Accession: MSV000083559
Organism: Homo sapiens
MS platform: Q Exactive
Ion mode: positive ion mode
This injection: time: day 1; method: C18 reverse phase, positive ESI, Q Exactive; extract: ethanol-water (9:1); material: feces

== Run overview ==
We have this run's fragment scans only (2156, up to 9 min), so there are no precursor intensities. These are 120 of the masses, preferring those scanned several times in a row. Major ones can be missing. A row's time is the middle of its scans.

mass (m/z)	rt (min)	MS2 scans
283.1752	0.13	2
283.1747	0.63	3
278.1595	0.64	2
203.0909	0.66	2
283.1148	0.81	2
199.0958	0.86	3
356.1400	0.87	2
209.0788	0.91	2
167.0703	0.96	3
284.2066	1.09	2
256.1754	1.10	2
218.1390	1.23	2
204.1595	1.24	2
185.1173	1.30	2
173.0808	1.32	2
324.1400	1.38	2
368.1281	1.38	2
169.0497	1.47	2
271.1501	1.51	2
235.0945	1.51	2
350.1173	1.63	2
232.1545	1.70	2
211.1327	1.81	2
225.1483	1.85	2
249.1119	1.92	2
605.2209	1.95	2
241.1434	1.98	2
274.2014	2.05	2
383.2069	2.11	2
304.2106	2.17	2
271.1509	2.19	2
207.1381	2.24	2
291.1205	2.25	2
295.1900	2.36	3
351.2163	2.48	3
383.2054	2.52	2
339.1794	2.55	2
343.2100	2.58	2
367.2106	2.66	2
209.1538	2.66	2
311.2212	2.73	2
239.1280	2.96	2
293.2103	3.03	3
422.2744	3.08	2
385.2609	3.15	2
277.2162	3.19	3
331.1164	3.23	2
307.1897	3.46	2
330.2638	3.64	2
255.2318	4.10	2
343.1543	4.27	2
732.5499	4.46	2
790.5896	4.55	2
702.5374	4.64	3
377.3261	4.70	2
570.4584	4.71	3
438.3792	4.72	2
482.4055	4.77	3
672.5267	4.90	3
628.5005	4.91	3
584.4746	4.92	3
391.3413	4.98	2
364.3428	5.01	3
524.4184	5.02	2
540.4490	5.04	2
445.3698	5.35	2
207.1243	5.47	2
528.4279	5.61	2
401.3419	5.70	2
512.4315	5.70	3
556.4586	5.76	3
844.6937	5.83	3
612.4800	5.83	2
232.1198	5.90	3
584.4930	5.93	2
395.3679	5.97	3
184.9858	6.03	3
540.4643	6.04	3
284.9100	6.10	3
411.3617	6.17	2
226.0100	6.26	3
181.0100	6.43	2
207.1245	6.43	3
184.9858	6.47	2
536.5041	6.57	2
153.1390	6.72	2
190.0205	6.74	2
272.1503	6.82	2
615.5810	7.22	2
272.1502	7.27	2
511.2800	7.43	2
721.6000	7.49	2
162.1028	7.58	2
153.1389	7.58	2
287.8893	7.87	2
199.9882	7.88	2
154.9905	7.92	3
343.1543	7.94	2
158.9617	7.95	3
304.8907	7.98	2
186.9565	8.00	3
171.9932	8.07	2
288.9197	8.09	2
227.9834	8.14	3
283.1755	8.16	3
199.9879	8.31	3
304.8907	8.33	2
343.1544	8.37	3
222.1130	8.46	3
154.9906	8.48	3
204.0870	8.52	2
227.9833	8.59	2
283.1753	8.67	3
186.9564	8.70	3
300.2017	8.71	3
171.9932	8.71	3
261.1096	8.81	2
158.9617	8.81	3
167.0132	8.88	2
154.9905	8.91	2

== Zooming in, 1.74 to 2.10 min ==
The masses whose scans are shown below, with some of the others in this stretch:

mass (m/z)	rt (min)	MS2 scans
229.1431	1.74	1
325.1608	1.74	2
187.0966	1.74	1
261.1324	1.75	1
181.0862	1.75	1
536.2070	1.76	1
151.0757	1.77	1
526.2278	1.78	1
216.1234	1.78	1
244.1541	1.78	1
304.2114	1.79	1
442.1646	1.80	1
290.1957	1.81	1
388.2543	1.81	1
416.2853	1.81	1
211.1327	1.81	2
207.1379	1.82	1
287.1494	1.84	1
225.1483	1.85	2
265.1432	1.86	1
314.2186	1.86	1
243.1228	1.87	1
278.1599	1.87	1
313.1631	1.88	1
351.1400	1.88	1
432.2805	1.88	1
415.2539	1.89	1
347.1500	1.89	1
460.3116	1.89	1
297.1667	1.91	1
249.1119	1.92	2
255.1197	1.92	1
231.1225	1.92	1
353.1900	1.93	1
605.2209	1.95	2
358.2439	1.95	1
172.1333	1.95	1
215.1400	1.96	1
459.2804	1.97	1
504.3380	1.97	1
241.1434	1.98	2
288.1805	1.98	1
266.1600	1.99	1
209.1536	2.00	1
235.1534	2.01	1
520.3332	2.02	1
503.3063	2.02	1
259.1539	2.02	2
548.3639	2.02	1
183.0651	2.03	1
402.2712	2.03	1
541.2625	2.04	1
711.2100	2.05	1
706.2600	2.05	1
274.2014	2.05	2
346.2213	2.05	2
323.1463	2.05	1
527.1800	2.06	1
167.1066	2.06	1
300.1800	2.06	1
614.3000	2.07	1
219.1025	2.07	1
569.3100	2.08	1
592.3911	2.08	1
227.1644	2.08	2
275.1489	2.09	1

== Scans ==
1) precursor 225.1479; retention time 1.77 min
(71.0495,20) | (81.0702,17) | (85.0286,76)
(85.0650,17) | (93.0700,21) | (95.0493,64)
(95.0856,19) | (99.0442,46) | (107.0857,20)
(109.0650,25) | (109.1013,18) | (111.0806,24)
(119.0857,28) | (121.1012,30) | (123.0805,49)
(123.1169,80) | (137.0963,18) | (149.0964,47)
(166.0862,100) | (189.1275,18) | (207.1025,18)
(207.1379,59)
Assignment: C13H21O3+; most likely C13H20O3 as [M+H]+. No structure assigned. (p = 0.88).
Assigned peaks: 207.1379 C13H19O2+ loss of H2O | 189.1275 C13H17O+ loss of 2 H2O | 149.0964 C10H13O+ loss of C3H8O2 | 137.0963 C9H13O+ loss of C4H8O2 | 123.1169 C9H15+ | 123.0805 C8H11O+ | 121.1012 C9H13+ | 119.0857 C9H11+ | 111.0806 C7H11O+ | 109.1013 C8H13+ | 109.0650 C7H9O+ | 107.0857 C8H11+ | 99.0442 C5H7O2+ | 95.0856 C7H11+ | 95.0493 C6H7O+ | 93.0700 C7H9+ | 85.0650 C5H9O+ | 85.0286 C4H5O2+ | 81.0702 C6H9+ | 71.0495 C4H7O+

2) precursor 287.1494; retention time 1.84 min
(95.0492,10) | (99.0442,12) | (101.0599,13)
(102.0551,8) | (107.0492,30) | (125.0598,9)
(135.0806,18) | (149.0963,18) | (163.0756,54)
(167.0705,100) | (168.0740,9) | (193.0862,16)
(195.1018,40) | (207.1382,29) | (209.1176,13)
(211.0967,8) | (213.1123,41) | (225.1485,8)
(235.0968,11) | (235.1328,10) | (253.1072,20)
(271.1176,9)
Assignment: C14H23O6+; most likely C14H22O6 as [M+H]+. No structure assigned. (p = 0.84).
Candidates for C14H22O6 [M+H]+, with the chance of each: 0.13 COc1cc(CCCO)cc(OC)c1OC(CO)CO | 0.87 not listed
Assigned peaks: 271.1176 C13H19O6+ loss of CH4 | 253.1072 C13H17O5+ | 235.0968 C13H15O4+ | 225.1485 C13H21O3+ loss of CH2O3 | 213.1123 C11H17O4+ loss of C3H6O2 | 211.0967 C11H15O4+ loss of C3H8O2 | 209.1176 C12H17O3+ loss of C2H6O3 | 207.1382 C13H19O2+ loss of CH4O4 | 195.1018 C11H15O3+ loss of C3H8O3 | 193.0862 C11H13O3+ | 167.0705 C9H11O3+ | 149.0963 C10H13O+ | 135.0806 C9H11O+ | 125.0598 C7H9O2+ | 107.0492 C7H7O+ | 101.0599 C5H9O2+ | 99.0442 C5H7O2+ | 95.0492 C6H7O+

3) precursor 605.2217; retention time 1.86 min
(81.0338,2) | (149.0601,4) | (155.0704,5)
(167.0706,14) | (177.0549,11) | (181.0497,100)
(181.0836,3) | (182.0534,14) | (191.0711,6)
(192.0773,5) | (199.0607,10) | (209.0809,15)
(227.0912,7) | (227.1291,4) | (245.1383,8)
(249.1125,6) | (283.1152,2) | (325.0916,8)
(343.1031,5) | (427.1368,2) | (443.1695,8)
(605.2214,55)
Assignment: C28H38NaO13+; most likely C28H38O13 as [M+Na]+. No structure assigned. This scan alone may not settle the call. (p = 0.78).
Candidates for C28H38O13 [M+Na]+, with the chance of each: 0.17 Lyoniresinol 9'-glucoside, COc1cc(C2c3c(cc(OC)c(O)c3OC)CC(CO)C2COC2OC(CO)C(O)C(O)C2O)cc(OC)c1O | 0.07 COc1cc(CC2COC(c3cc(OC)c(O)c(OC)c3)C2COC2OC(CO)C(O)C(O)C2O)cc(OC)c1O | 0.03 Lyoniresinol 9-glucoside, COc1cc(C2c3c(cc(OC)c(O)c3OC)CC(COC3OC(CO)C(O)C(O)C3O)C2CO)cc(OC)c1O | 0.73 not listed
Assigned peaks: 605.2214 C28H38NaO13+ precursor | 343.1031 C15H19O9+ | 249.1125 C14H17O4+ | 245.1383 C12H21O5+ | 227.0912 C11H15O5+ | 209.0809 C11H13O4+ | 199.0607 C9H11O5+ | 191.0711 C11H11O3+ | 181.0497 C9H9O4+ | 177.0549 C10H9O3+ | 167.0706 C9H11O3+ | 155.0704 C8H11O3+

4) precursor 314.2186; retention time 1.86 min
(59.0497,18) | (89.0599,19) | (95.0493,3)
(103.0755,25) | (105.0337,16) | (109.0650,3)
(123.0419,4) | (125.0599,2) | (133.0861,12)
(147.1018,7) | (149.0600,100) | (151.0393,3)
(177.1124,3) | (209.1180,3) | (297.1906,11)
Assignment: [M+NH4]+ of C13H28O7, probably hexaethylene glycol monomethyl ether, COCCOCCOCCOCCOCCOCCO. (p = 0.71).
Candidates for C13H28O7 [M+NH4]+, with the chance of each: 0.71 hexaethylene glycol monomethyl ether, COCCOCCOCCOCCOCCOCCO | 0.29 not listed
Assigned peaks: 297.1906 C13H29O7+ loss of NH3 | 149.0600 C9H9O2+ | 147.1018 C7H15O3+ | 133.0861 C6H13O3+ | 105.0337 C7H5O+ | 103.0755 C5H11O2+ | 89.0599 C4H9O2+ | 59.0497 C3H7O+

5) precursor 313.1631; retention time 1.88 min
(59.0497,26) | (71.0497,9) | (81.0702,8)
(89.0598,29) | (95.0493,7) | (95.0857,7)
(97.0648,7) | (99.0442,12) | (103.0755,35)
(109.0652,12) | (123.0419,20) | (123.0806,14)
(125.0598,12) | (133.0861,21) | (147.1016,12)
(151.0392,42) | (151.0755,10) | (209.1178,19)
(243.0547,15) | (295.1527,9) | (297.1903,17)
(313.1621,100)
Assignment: C14H26NaO6+; most likely C14H26O6 as [M+Na]+. No structure assigned. (p = 0.75).
Assigned peaks: 313.1621 C14H26NaO6+ precursor | 295.1527 C14H24NaO5+ loss of H2O | 209.1178 C12H17O3+ | 151.0755 C9H11O2+ | 151.0392 C8H7O3+ | 147.1016 C7H15O3+ | 133.0861 C6H13O3+ | 125.0598 C7H9O2+ | 123.0806 C8H11O+ | 123.0419 C5H8NaO2+ | 109.0652 C7H9O+ | 103.0755 C5H11O2+ | 99.0442 C5H7O2+ | 97.0648 C6H9O+ | 95.0857 C7H11+ | 95.0493 C6H7O+ | 89.0598 C4H9O2+ | 81.0702 C6H9+ | 71.0497 C4H7O+ | 59.0497 C3H7O+

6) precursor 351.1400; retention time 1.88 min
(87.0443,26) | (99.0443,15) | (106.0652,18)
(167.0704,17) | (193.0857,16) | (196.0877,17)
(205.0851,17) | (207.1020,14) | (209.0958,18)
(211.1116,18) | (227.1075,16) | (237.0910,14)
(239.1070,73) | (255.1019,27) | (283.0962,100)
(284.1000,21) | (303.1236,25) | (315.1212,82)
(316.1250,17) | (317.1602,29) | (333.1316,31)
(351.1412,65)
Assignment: By mass alone: 106.0652 C7H8N+, 87.0443 C4H7O2+. Formula candidates: C16H24NaO7+ 0.13.

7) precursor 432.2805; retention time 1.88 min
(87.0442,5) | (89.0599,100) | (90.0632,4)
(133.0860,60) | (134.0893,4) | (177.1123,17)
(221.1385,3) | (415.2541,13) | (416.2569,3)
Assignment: [M+NH4]+ of C18H38O10, probably Nonaethylene glycol, OCCOCCOCCOCCOCCOCCOCCOCCOCCO. (p = 0.88).
Candidates for C18H38O10 [M+NH4]+, with the chance of each: 0.88 Nonaethylene glycol, OCCOCCOCCOCCOCCOCCOCCOCCOCCO | 0.12 not listed
Assigned peaks: 415.2541 C18H39O10+ loss of NH3 | 177.1123 C8H17O4+ | 133.0860 C6H13O3+ | 89.0599 C4H9O2+ | 87.0442 C4H7O2+

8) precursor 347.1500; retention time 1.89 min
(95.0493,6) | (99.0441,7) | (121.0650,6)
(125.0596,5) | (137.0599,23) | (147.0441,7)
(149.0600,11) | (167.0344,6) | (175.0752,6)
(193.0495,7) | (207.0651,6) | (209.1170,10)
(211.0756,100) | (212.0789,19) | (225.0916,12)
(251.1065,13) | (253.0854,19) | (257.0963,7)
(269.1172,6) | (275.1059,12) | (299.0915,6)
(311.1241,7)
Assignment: Best ion formula, uncertain: C19H23O6+. (p = 0.67).
Candidates for C19H22O6 [M+H]+, with the chance of each: 0.30 Oc1ccc2cc1-c1cc(ccc1O)CC(O)C(O)CC(O)C(O)C2 | 0.07 Oc1ccc2cc1-c1cc(ccc1O)CC(O)C(O)C(O)CC(O)C2 | 0.05 CC1CC(=O)C2C(C1)CC(O)C1(O)C(O)c3c(O)cccc3C(=O)C21 | 0.58 not listed
Assigned peaks: 299.0915 C17H15O5+ | 275.1059 C19H15O2+ | 269.1172 C17H17O3+ loss of C2H6O3 | 257.0963 C19H13O+ | 253.0854 C16H13O3+ | 251.1065 C17H15O2+ | 225.0916 C15H13O2+ | 211.0756 C14H11O2+ | 209.1170 C12H17O3+ | 207.0651 C11H11O4+ | 193.0495 C10H9O4+ | 175.0752 C11H11O2+ | 167.0344 C8H7O4+ | 149.0600 C9H9O2+ | 147.0441 C9H7O2+ | 137.0599 C8H9O2+ | 125.0596 C7H9O2+ | 121.0650 C8H9O+ | 99.0441 C5H7O2+ | 95.0493 C6H7O+

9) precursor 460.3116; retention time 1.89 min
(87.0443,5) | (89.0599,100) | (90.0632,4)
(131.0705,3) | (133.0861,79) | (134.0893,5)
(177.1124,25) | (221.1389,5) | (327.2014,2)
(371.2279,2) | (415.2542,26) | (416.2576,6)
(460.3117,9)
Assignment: Tentatively PEG-10EO, CCOCCOCCOCCOCCOCCOCCOCCOCCOCCO (C20H42O10, [M+NH4]+). (p = 0.55).
Candidates for C20H42O10 [M+NH4]+, with the chance of each: 0.55 PEG-10EO, CCOCCOCCOCCOCCOCCOCCOCCOCCOCCO | 0.45 not listed
Assigned peaks: 460.3117 C20H46NO10+ precursor | 415.2542 C18H39O10+ loss of C2H7N | 221.1389 C10H21O5+ | 177.1124 C8H17O4+ | 133.0861 C6H13O3+ | 89.0599 C4H9O2+ | 87.0443 C4H7O2+

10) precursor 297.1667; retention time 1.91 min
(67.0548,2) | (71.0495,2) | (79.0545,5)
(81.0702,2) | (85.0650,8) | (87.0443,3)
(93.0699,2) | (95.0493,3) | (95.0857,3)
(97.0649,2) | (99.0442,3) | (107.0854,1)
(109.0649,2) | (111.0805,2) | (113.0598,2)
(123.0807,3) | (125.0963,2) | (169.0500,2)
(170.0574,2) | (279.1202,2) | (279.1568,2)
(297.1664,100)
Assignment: Best ion formula, uncertain: C14H26NaO5+. (p = 0.59).
Assigned peaks: 297.1664 C14H26NaO5+ precursor | 279.1568 C14H24NaO4+ loss of H2O | 125.0963 C8H13O+ | 123.0807 C8H11O+ | 113.0598 C6H9O2+ | 111.0805 C7H11O+ | 109.0649 C7H9O+ | 107.0854 C8H11+ | 99.0442 C5H7O2+ | 97.0649 C6H9O+ | 95.0857 C7H11+ | 95.0493 C6H7O+ | 93.0699 C7H9+ | 87.0443 C4H7O2+ | 85.0650 C5H9O+ | 81.0702 C6H9+ | 79.0545 C6H7+ | 71.0495 C4H7O+ | 67.0548 C5H7+

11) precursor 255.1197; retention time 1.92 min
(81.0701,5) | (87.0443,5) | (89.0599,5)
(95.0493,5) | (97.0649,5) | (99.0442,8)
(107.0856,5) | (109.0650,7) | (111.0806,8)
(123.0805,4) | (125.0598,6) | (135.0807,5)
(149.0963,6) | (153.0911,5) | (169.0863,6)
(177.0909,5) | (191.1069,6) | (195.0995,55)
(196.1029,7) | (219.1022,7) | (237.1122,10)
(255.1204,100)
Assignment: Best ion formula, uncertain: C11H20NaO5+. (p = 0.74).
Assigned peaks: 255.1204 C11H20NaO5+ precursor | 195.0995 C9H16NaO3+ loss of C2H4O2 | 177.0909 C11H13O2+ | 169.0863 C9H13O3+ | 153.0911 C9H13O2+ | 149.0963 C10H13O+ | 135.0807 C9H11O+ | 125.0598 C7H9O2+ | 123.0805 C8H11O+ | 111.0806 C7H11O+ | 109.0650 C7H9O+ | 107.0856 C8H11+ | 99.0442 C5H7O2+ | 97.0649 C6H9O+ | 95.0493 C6H7O+ | 89.0599 C4H9O2+ | 87.0443 C4H7O2+ | 81.0701 C6H9+

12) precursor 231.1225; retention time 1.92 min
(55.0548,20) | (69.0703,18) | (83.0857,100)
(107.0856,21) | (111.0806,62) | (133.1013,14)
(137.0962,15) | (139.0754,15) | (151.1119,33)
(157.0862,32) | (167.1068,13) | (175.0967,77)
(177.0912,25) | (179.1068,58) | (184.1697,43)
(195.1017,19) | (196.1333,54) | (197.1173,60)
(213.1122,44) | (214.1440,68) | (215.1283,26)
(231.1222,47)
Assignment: C11H19O5+; most likely C11H18O5 as [M+H]+. No structure assigned. (p = 0.77).
Candidates for C11H18O5 [M+H]+, with the chance of each: 0.29 8-(oxiran-2-ylmethoxy)-8-oxooctanoic acid, O=C(O)CCCCCCC(=O)OCC1CO1 | 0.71 not listed
Assigned peaks: 231.1222 C11H19O5+ precursor | 213.1122 C11H17O4+ loss of H2O | 195.1017 C11H15O3+ loss of 2 H2O | 177.0912 C11H13O2+ loss of 3 H2O | 175.0967 C8H15O4+ loss of C3H4O | 167.1068 C10H15O2+ loss of CH2O2 + H2O | 157.0862 C8H13O3+ loss of C3H6O2 | 151.1119 C10H15O+ loss of CH4O4 | 139.0754 C8H11O2+ loss of C3H8O3 | 137.0962 C9H13O+ loss of C2H6O4 | 133.1013 C10H13+ | 111.0806 C7H11O+ | 107.0856 C8H11+ | 83.0857 C6H11+ | 69.0703 C5H9+ | 55.0548 C4H7+

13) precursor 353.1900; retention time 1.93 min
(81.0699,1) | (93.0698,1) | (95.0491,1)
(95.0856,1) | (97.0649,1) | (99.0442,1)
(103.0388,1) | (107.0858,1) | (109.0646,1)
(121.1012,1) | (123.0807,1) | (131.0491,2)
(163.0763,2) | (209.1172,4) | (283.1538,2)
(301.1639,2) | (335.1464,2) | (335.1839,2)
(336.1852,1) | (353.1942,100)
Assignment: By mass alone: 121.1012 C9H13+, 107.0858 C8H11+, 103.0388 C4H7O3+, 95.0856 C7H11+, 93.0698 C7H9+, 81.0699 C6H9+.

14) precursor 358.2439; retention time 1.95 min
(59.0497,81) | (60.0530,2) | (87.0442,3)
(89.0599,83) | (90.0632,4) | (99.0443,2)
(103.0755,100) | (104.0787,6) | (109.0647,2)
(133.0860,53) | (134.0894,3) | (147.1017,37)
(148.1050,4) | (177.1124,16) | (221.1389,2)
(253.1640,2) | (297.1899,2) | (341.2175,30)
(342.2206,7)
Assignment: [M+NH4]+ of C15H32O8, probably COCCOCCOCCOCCOCCOCCOCCO. (p = 0.75). Class: Organooxygen compounds.
Candidates for C15H32O8 [M+NH4]+, with the chance of each: 0.75 COCCOCCOCCOCCOCCOCCOCCO | 0.25 not listed
Assigned peaks: 341.2175 C15H33O8+ loss of NH3 | 177.1124 C8H17O4+ | 147.1017 C7H15O3+ | 133.0860 C6H13O3+ | 103.0755 C5H11O2+ | 89.0599 C4H9O2+ | 59.0497 C3H7O+

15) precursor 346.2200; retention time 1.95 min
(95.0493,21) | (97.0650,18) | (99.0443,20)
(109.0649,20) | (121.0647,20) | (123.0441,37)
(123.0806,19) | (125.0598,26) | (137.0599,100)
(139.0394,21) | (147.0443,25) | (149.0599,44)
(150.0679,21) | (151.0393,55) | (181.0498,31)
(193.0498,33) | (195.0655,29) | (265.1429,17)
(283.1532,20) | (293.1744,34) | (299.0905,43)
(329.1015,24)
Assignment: Reads as calcium adduct ion (CaC12H35N4O3Na+). (p = 0.53)

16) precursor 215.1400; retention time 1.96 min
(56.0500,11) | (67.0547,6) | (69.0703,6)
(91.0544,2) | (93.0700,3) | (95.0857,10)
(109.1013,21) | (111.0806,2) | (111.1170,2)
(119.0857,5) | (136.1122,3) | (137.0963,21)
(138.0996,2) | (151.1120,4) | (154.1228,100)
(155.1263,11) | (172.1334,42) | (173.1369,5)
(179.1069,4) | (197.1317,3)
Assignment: [M+H]+ of C10H18N2O3, probably Dethiobiotin, CC1NC(=O)NC1CCCCCC(=O)O. (p = 0.78).
Candidates for C10H18N2O3 [M+H]+, with the chance of each: 0.78 Dethiobiotin, CC1NC(=O)NC1CCCCCC(=O)O | 0.22 not listed
Assigned peaks: 172.1334 C9H18NO2+ loss of HNCO | 154.1228 C9H16NO+ loss of CH3NO2 | 137.0963 C9H13O+ loss of CH6N2O2 | 119.0857 C9H11+ | 109.1013 C8H13+ | 95.0857 C7H11+ | 69.0703 C5H9+ | 67.0547 C5H7+ | 56.0500 C3H6N+

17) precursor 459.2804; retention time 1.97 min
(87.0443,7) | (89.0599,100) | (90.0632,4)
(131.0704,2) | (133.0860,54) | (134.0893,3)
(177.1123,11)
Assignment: [M+H]+ of C20H42O11, probably decaethylene glycol, OCCOCCOCCOCCOCCOCCOCCOCCOCCOCCO. (p = 0.78).
Candidates for C20H42O11 [M+H]+, with the chance of each: 0.78 decaethylene glycol, OCCOCCOCCOCCOCCOCCOCCOCCOCCOCCO | 0.22 not listed
Assigned peaks: 177.1123 C8H17O4+ | 133.0860 C6H13O3+ | 89.0599 C4H9O2+ | 87.0443 C4H7O2+

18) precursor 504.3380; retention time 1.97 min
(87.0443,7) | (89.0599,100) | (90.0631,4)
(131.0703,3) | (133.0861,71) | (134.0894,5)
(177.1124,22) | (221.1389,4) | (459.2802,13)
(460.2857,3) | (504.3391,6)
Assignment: Tentatively CCOCCOCCOCCOCCOCCOCCOCCOCCOCCOCCO (C22H46O11, [M+NH4]+). (p = 0.64).
Candidates for C22H46O11 [M+NH4]+, with the chance of each: 0.64 CCOCCOCCOCCOCCOCCOCCOCCOCCOCCOCCO | 0.03 OCCOCCOCCOCCOCCCCOCCOCCOCCOCCOCCO | 0.33 not listed
Assigned peaks: 504.3391 C22H50NO11+ precursor | 459.2802 C20H43O11+ loss of C2H7N | 177.1124 C8H17O4+ | 133.0861 C6H13O3+ | 89.0599 C4H9O2+ | 87.0443 C4H7O2+

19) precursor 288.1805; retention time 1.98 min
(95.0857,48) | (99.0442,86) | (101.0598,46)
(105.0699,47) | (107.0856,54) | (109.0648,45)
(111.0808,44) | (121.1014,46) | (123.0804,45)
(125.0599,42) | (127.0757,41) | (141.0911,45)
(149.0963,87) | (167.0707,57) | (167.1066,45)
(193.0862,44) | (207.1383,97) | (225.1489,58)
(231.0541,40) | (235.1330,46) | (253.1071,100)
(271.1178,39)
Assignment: The ion is C14H26NO5+. (p = 0.99).
Assigned peaks: 235.1330 C14H19O3+ loss of 2 H2O + NH3 | 225.1489 C13H21O3+ loss of CH5NO2 | 207.1383 C13H19O2+ | 193.0862 C11H13O3+ | 167.1066 C10H15O2+ | 149.0963 C10H13O+ | 141.0911 C8H13O2+ | 127.0757 C7H11O2+ | 125.0599 C7H9O2+ | 123.0804 C8H11O+ | 121.1014 C9H13+ | 111.0808 C7H11O+ | 109.0648 C7H9O+ | 107.0856 C8H11+ | 105.0699 C8H9+ | 101.0598 C5H9O2+ | 99.0442 C5H7O2+ | 95.0857 C7H11+

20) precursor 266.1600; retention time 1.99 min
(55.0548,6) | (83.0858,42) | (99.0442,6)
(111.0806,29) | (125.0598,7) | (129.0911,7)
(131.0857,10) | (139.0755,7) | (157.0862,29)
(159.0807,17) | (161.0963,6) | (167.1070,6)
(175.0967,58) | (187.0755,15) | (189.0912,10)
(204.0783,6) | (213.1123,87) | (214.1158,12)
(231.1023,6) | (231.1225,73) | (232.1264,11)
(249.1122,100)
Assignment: The ion is C11H24NO6+. (p = 0.99).
Assigned peaks: 231.1225 C11H19O5+ loss of H2O + NH3 | 213.1123 C11H17O4+ loss of 2 H2O + NH3 | 175.0967 C8H15O4+ loss of C3H9NO2 | 167.1070 C10H15O2+ | 157.0862 C8H13O3+ | 139.0755 C8H11O2+ | 131.0857 C10H11+ | 129.0911 C7H13O2+ | 125.0598 C7H9O2+ | 111.0806 C7H11O+ | 99.0442 C5H7O2+ | 83.0858 C6H11+ | 55.0548 C4H7+

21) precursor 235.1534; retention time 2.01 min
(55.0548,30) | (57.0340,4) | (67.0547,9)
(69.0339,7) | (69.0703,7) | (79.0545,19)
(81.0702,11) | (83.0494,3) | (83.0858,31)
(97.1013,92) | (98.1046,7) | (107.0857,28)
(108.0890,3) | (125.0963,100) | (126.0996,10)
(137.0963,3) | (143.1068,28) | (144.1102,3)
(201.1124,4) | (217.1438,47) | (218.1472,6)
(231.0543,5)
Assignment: A weak lead: MG 8:0;O, C11H22O5, [M+H]+. (p = 0.76).
Assigned peaks: 217.1438 C11H21O4+ loss of H2O | 143.1068 C8H15O2+ loss of C3H8O3 | 125.0963 C8H13O+ | 107.0857 C8H11+ | 97.1013 C7H13+ | 83.0858 C6H11+ | 81.0702 C6H9+ | 79.0545 C6H7+ | 69.0703 C5H9+ | 69.0339 C4H5O+ | 67.0547 C5H7+ | 55.0548 C4H7+

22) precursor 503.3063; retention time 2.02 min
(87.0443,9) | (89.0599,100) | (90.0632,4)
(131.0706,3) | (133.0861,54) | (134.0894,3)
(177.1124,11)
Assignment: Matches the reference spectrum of undecaethylene glycol. Formula C22H46O12, ion [M+H]+, structure OCCOCCOCCOCCOCCOCCOCCOCCOCCOCCOCCO.
Assigned peaks: 177.1124 C8H17O4+ | 133.0861 C6H13O3+ | 131.0706 C6H11O3+ | 89.0599 C4H9O2+ | 87.0443 C4H7O2+

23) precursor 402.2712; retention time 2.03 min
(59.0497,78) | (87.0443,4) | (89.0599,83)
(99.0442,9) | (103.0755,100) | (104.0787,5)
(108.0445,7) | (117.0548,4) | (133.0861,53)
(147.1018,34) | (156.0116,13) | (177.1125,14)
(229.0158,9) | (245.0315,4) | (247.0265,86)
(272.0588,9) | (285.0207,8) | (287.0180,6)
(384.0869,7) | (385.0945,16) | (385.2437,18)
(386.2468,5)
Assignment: Tentatively COCCOCCOCCOCCOCCOCCOCCOCCO (C17H36O9, [M+NH4]+). This scan alone may not settle the call. (p = 0.67).
Candidates for C17H36O9 [M+NH4]+, with the chance of each: 0.67 COCCOCCOCCOCCOCCOCCOCCOCCO | 0.33 not listed
Assigned peaks: 385.2437 C17H37O9+ loss of NH3 | 177.1125 C8H17O4+ | 147.1018 C7H15O3+ | 133.0861 C6H13O3+ | 117.0548 C5H9O3+ | 103.0755 C5H11O2+ | 99.0442 C5H7O2+ | 89.0599 C4H9O2+ | 59.0497 C3H7O+

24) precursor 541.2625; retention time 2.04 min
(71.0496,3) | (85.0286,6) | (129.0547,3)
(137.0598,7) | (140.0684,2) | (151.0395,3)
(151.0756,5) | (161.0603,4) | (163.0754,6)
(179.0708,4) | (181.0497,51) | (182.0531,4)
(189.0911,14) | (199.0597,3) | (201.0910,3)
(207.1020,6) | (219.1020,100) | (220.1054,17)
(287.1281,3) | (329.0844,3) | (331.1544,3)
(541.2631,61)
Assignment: Elutes with scan 22, and together they fit one molecule, C22H46O12, as [M+H]+ there and [M+K]+ here. [M+K]+ of C22H46O12, probably undecaethylene glycol, OCCOCCOCCOCCOCCOCCOCCOCCOCCOCCOCCO. (p = 0.79). Class: Organooxygen compounds. Another ion of the same compound would help confirm this.
Assigned peaks: 541.2631 C22H46KO12+ precursor | 219.1020 C13H15O3+ | 207.1020 C12H15O3+ | 189.0911 C12H13O2+ | 181.0497 C9H9O4+ | 163.0754 C10H11O2+ | 161.0603 C10H9O2+ | 151.0756 C9H11O2+ | 137.0598 C8H9O2+ | 85.0286 C4H5O2+

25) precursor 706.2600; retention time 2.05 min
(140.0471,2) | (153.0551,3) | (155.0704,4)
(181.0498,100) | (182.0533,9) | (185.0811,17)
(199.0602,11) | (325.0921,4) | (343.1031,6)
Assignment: C30H44NO18+; most likely C30H40O18 as [M+NH4]+. No structure assigned. (p = 1.00).
Assigned peaks: 343.1031 C15H19O9+ | 325.0921 C15H17O8+ | 199.0602 C9H11O5+ | 185.0811 C9H13O4+ | 181.0498 C9H9O4+

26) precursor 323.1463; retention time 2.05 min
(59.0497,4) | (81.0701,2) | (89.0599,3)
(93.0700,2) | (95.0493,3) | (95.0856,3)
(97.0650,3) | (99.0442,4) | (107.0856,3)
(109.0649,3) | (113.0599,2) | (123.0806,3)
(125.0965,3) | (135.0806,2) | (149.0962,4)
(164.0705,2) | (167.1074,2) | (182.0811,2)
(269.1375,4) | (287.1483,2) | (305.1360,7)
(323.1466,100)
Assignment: Best ion formula, uncertain: C15H24NaO6+. (p = 0.77).
Assigned peaks: 323.1466 C15H24NaO6+ precursor | 305.1360 C15H22NaO5+ loss of H2O | 167.1074 C10H15O2+ | 149.0962 C10H13O+ | 135.0806 C9H11O+ | 125.0965 C8H13O+ | 123.0806 C8H11O+ | 113.0599 C6H9O2+ | 109.0649 C7H9O+ | 107.0856 C8H11+ | 99.0442 C5H7O2+ | 97.0650 C6H9O+ | 95.0856 C7H11+ | 95.0493 C6H7O+ | 93.0700 C7H9+ | 89.0599 C4H9O2+ | 81.0701 C6H9+ | 59.0497 C3H7O+

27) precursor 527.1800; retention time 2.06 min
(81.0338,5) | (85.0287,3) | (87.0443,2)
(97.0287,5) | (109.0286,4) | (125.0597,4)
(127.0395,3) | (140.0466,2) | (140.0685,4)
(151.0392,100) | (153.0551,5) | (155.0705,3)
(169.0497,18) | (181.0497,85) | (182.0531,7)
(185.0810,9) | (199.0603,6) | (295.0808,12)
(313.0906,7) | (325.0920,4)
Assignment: C24H31O13+; most likely C24H30O13 as [M+H]+. No structure assigned. (p = 0.99).
Assigned peaks: 325.0920 C15H17O8+ | 313.0906 C14H17O8+ | 295.0808 C14H15O7+ | 199.0603 C9H11O5+ | 185.0810 C9H13O4+ | 181.0497 C9H9O4+ | 169.0497 C8H9O4+ | 153.0551 C8H9O3+ | 151.0392 C8H7O3+ | 125.0597 C7H9O2+ | 97.0287 C5H5O2+ | 81.0338 C5H5O+

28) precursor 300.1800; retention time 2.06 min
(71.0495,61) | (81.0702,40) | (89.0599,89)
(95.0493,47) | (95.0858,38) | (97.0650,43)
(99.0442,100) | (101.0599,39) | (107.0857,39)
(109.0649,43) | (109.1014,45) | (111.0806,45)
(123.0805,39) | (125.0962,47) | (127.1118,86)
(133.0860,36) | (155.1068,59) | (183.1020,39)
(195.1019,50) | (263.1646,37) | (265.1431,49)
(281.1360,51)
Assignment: Best ion formula, uncertain: C15H26NO5+. (p = 0.56).
Assigned peaks: 265.1431 C15H21O4+ loss of H2O + NH3 | 195.1019 C11H15O3+ | 183.1020 C10H15O3+ | 155.1068 C9H15O2+ | 133.0860 C6H13O3+ | 127.1118 C8H15O+ | 125.0962 C8H13O+ | 123.0805 C8H11O+ | 111.0806 C7H11O+ | 109.1014 C8H13+ | 109.0649 C7H9O+ | 107.0857 C8H11+ | 101.0599 C5H9O2+ | 99.0442 C5H7O2+ | 97.0650 C6H9O+ | 95.0858 C7H11+ | 95.0493 C6H7O+ | 89.0599 C4H9O2+ | 81.0702 C6H9+ | 71.0495 C4H7O+

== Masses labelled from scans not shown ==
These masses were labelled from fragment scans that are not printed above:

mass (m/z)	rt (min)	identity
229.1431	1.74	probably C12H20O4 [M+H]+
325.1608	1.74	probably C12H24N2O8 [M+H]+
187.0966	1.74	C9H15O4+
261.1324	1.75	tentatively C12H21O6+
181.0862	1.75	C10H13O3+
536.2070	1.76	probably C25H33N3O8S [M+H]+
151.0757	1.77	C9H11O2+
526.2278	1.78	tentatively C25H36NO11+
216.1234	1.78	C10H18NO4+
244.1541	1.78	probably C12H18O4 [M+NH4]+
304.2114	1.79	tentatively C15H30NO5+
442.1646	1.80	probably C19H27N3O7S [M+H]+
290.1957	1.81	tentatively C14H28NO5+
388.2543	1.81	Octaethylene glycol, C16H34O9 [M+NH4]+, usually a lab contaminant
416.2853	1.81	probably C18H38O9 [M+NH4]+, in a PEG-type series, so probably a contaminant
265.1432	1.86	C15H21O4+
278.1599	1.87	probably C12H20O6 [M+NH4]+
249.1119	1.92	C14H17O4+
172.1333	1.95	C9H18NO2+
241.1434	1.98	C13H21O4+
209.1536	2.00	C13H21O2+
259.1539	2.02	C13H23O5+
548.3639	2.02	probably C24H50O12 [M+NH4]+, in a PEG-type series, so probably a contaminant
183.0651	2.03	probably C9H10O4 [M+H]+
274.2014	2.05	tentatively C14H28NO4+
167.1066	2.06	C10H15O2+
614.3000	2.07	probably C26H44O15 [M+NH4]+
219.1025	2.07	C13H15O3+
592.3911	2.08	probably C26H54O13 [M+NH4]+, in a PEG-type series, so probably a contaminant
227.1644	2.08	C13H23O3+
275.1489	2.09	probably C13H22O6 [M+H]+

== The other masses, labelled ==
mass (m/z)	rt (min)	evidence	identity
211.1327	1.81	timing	probably [M+H-H2O]+ of the molecule that gives 229.1431 (C12H20O4)
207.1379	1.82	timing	probably [M+H-H2O]+ of the molecule that gives 225.1483 (C13H20O3)
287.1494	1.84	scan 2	probably C14H22O6 [M+H]+
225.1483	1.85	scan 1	probably C13H20O3 [M+H]+
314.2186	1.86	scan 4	likely hexaethylene glycol monomethyl ether, C13H28O7 [M+NH4]+, usually a lab contaminant
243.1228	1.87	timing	probably [M+H-H2O]+ of the molecule that gives 278.1599 (C12H20O6)
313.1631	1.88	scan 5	probably C14H26O6 [M+Na]+
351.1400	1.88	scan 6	unassigned
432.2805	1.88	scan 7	likely Nonaethylene glycol, C18H38O10 [M+NH4]+, usually a lab contaminant
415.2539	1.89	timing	probably [M+H]+ of the molecule that gives 432.2805 (likely Nonaethylene glycol), usually a lab contaminant
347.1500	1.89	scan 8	tentatively C19H23O6+
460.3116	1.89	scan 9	tentatively PEG-10EO, C20H42O10 [M+NH4]+, usually a lab contaminant
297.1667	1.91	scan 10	tentatively C14H26NaO5+
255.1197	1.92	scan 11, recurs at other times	tentatively C11H20NaO5+ (perhaps background, or a peak's tail)
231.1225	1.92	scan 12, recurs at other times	probably C11H18O5 [M+H]+ (perhaps background, or a peak's tail)
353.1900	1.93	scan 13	unassigned
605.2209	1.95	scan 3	probably C28H38O13 [M+Na]+
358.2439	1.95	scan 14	likely COCCOCCOCCOCCOCCOCCOCCO, C15H32O8 [M+NH4]+, usually a lab contaminant
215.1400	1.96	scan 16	likely Dethiobiotin, C10H18N2O3 [M+H]+
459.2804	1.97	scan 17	likely decaethylene glycol, C20H42O11 [M+H]+, usually a lab contaminant
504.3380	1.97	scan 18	tentatively CCOCCOCCOCCOCCOCCOCCOCCOCCOCCOCCO, C22H46O11 [M+NH4]+, usually a lab contaminant
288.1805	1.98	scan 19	C14H26NO5+
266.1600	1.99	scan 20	C11H24NO6+
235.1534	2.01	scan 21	tentatively MG 8:0;O, C11H22O5 [M+H]+
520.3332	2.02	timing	probably [M+NH4]+ of the molecule that gives 503.3063 (putatively undecaethylene glycol), usually a lab contaminant
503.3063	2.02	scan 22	putatively undecaethylene glycol, C22H46O12 [M+H]+, usually a lab contaminant
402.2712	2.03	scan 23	tentatively COCCOCCOCCOCCOCCOCCOCCOCCO, C17H36O9 [M+NH4]+, usually a lab contaminant
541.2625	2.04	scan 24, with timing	probably [M+K]+ of the molecule that gives 503.3063 (putatively undecaethylene glycol), usually a lab contaminant
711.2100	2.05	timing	probably [M+Na]+ of the molecule that gives 706.2600 (C30H40O18)
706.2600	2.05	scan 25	probably C30H40O18 [M+NH4]+
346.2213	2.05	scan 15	probably a calcium adduct ion
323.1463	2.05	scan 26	tentatively C15H24NaO6+
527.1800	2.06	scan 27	probably C24H30O13 [M+H]+
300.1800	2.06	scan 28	tentatively C15H26NO5+
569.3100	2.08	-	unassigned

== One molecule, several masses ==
- At 1.74 min, 2 masses probably come from one molecule, C12H20O4: 229.1431 [M+H]+ and 211.1327 [M+H-H2O]+.
- At 1.85 min, 2 masses probably come from one molecule, C13H20O3: 225.1483 [M+H]+ and 207.1379 [M+H-H2O]+.
- At 1.87 min, 2 masses probably come from one molecule, C12H20O6: 278.1599 [M+NH4]+ and 243.1228 [M+H-H2O]+.
- At 1.88 min, 2 masses probably come from one molecule, likely Nonaethylene glycol (C18H38O10), usually a lab contaminant: 432.2805 [M+NH4]+ and 415.2539 [M+H]+.
- At 2.02 min, 3 masses probably come from one molecule, putatively undecaethylene glycol (C22H46O12), usually a lab contaminant: 503.3063 [M+H]+, 520.3332 [M+NH4]+ and 541.2625 [M+K]+.
- At 2.05 min, 2 masses probably come from one molecule, C30H40O18: 706.2600 [M+NH4]+ and 711.2100 [M+Na]+.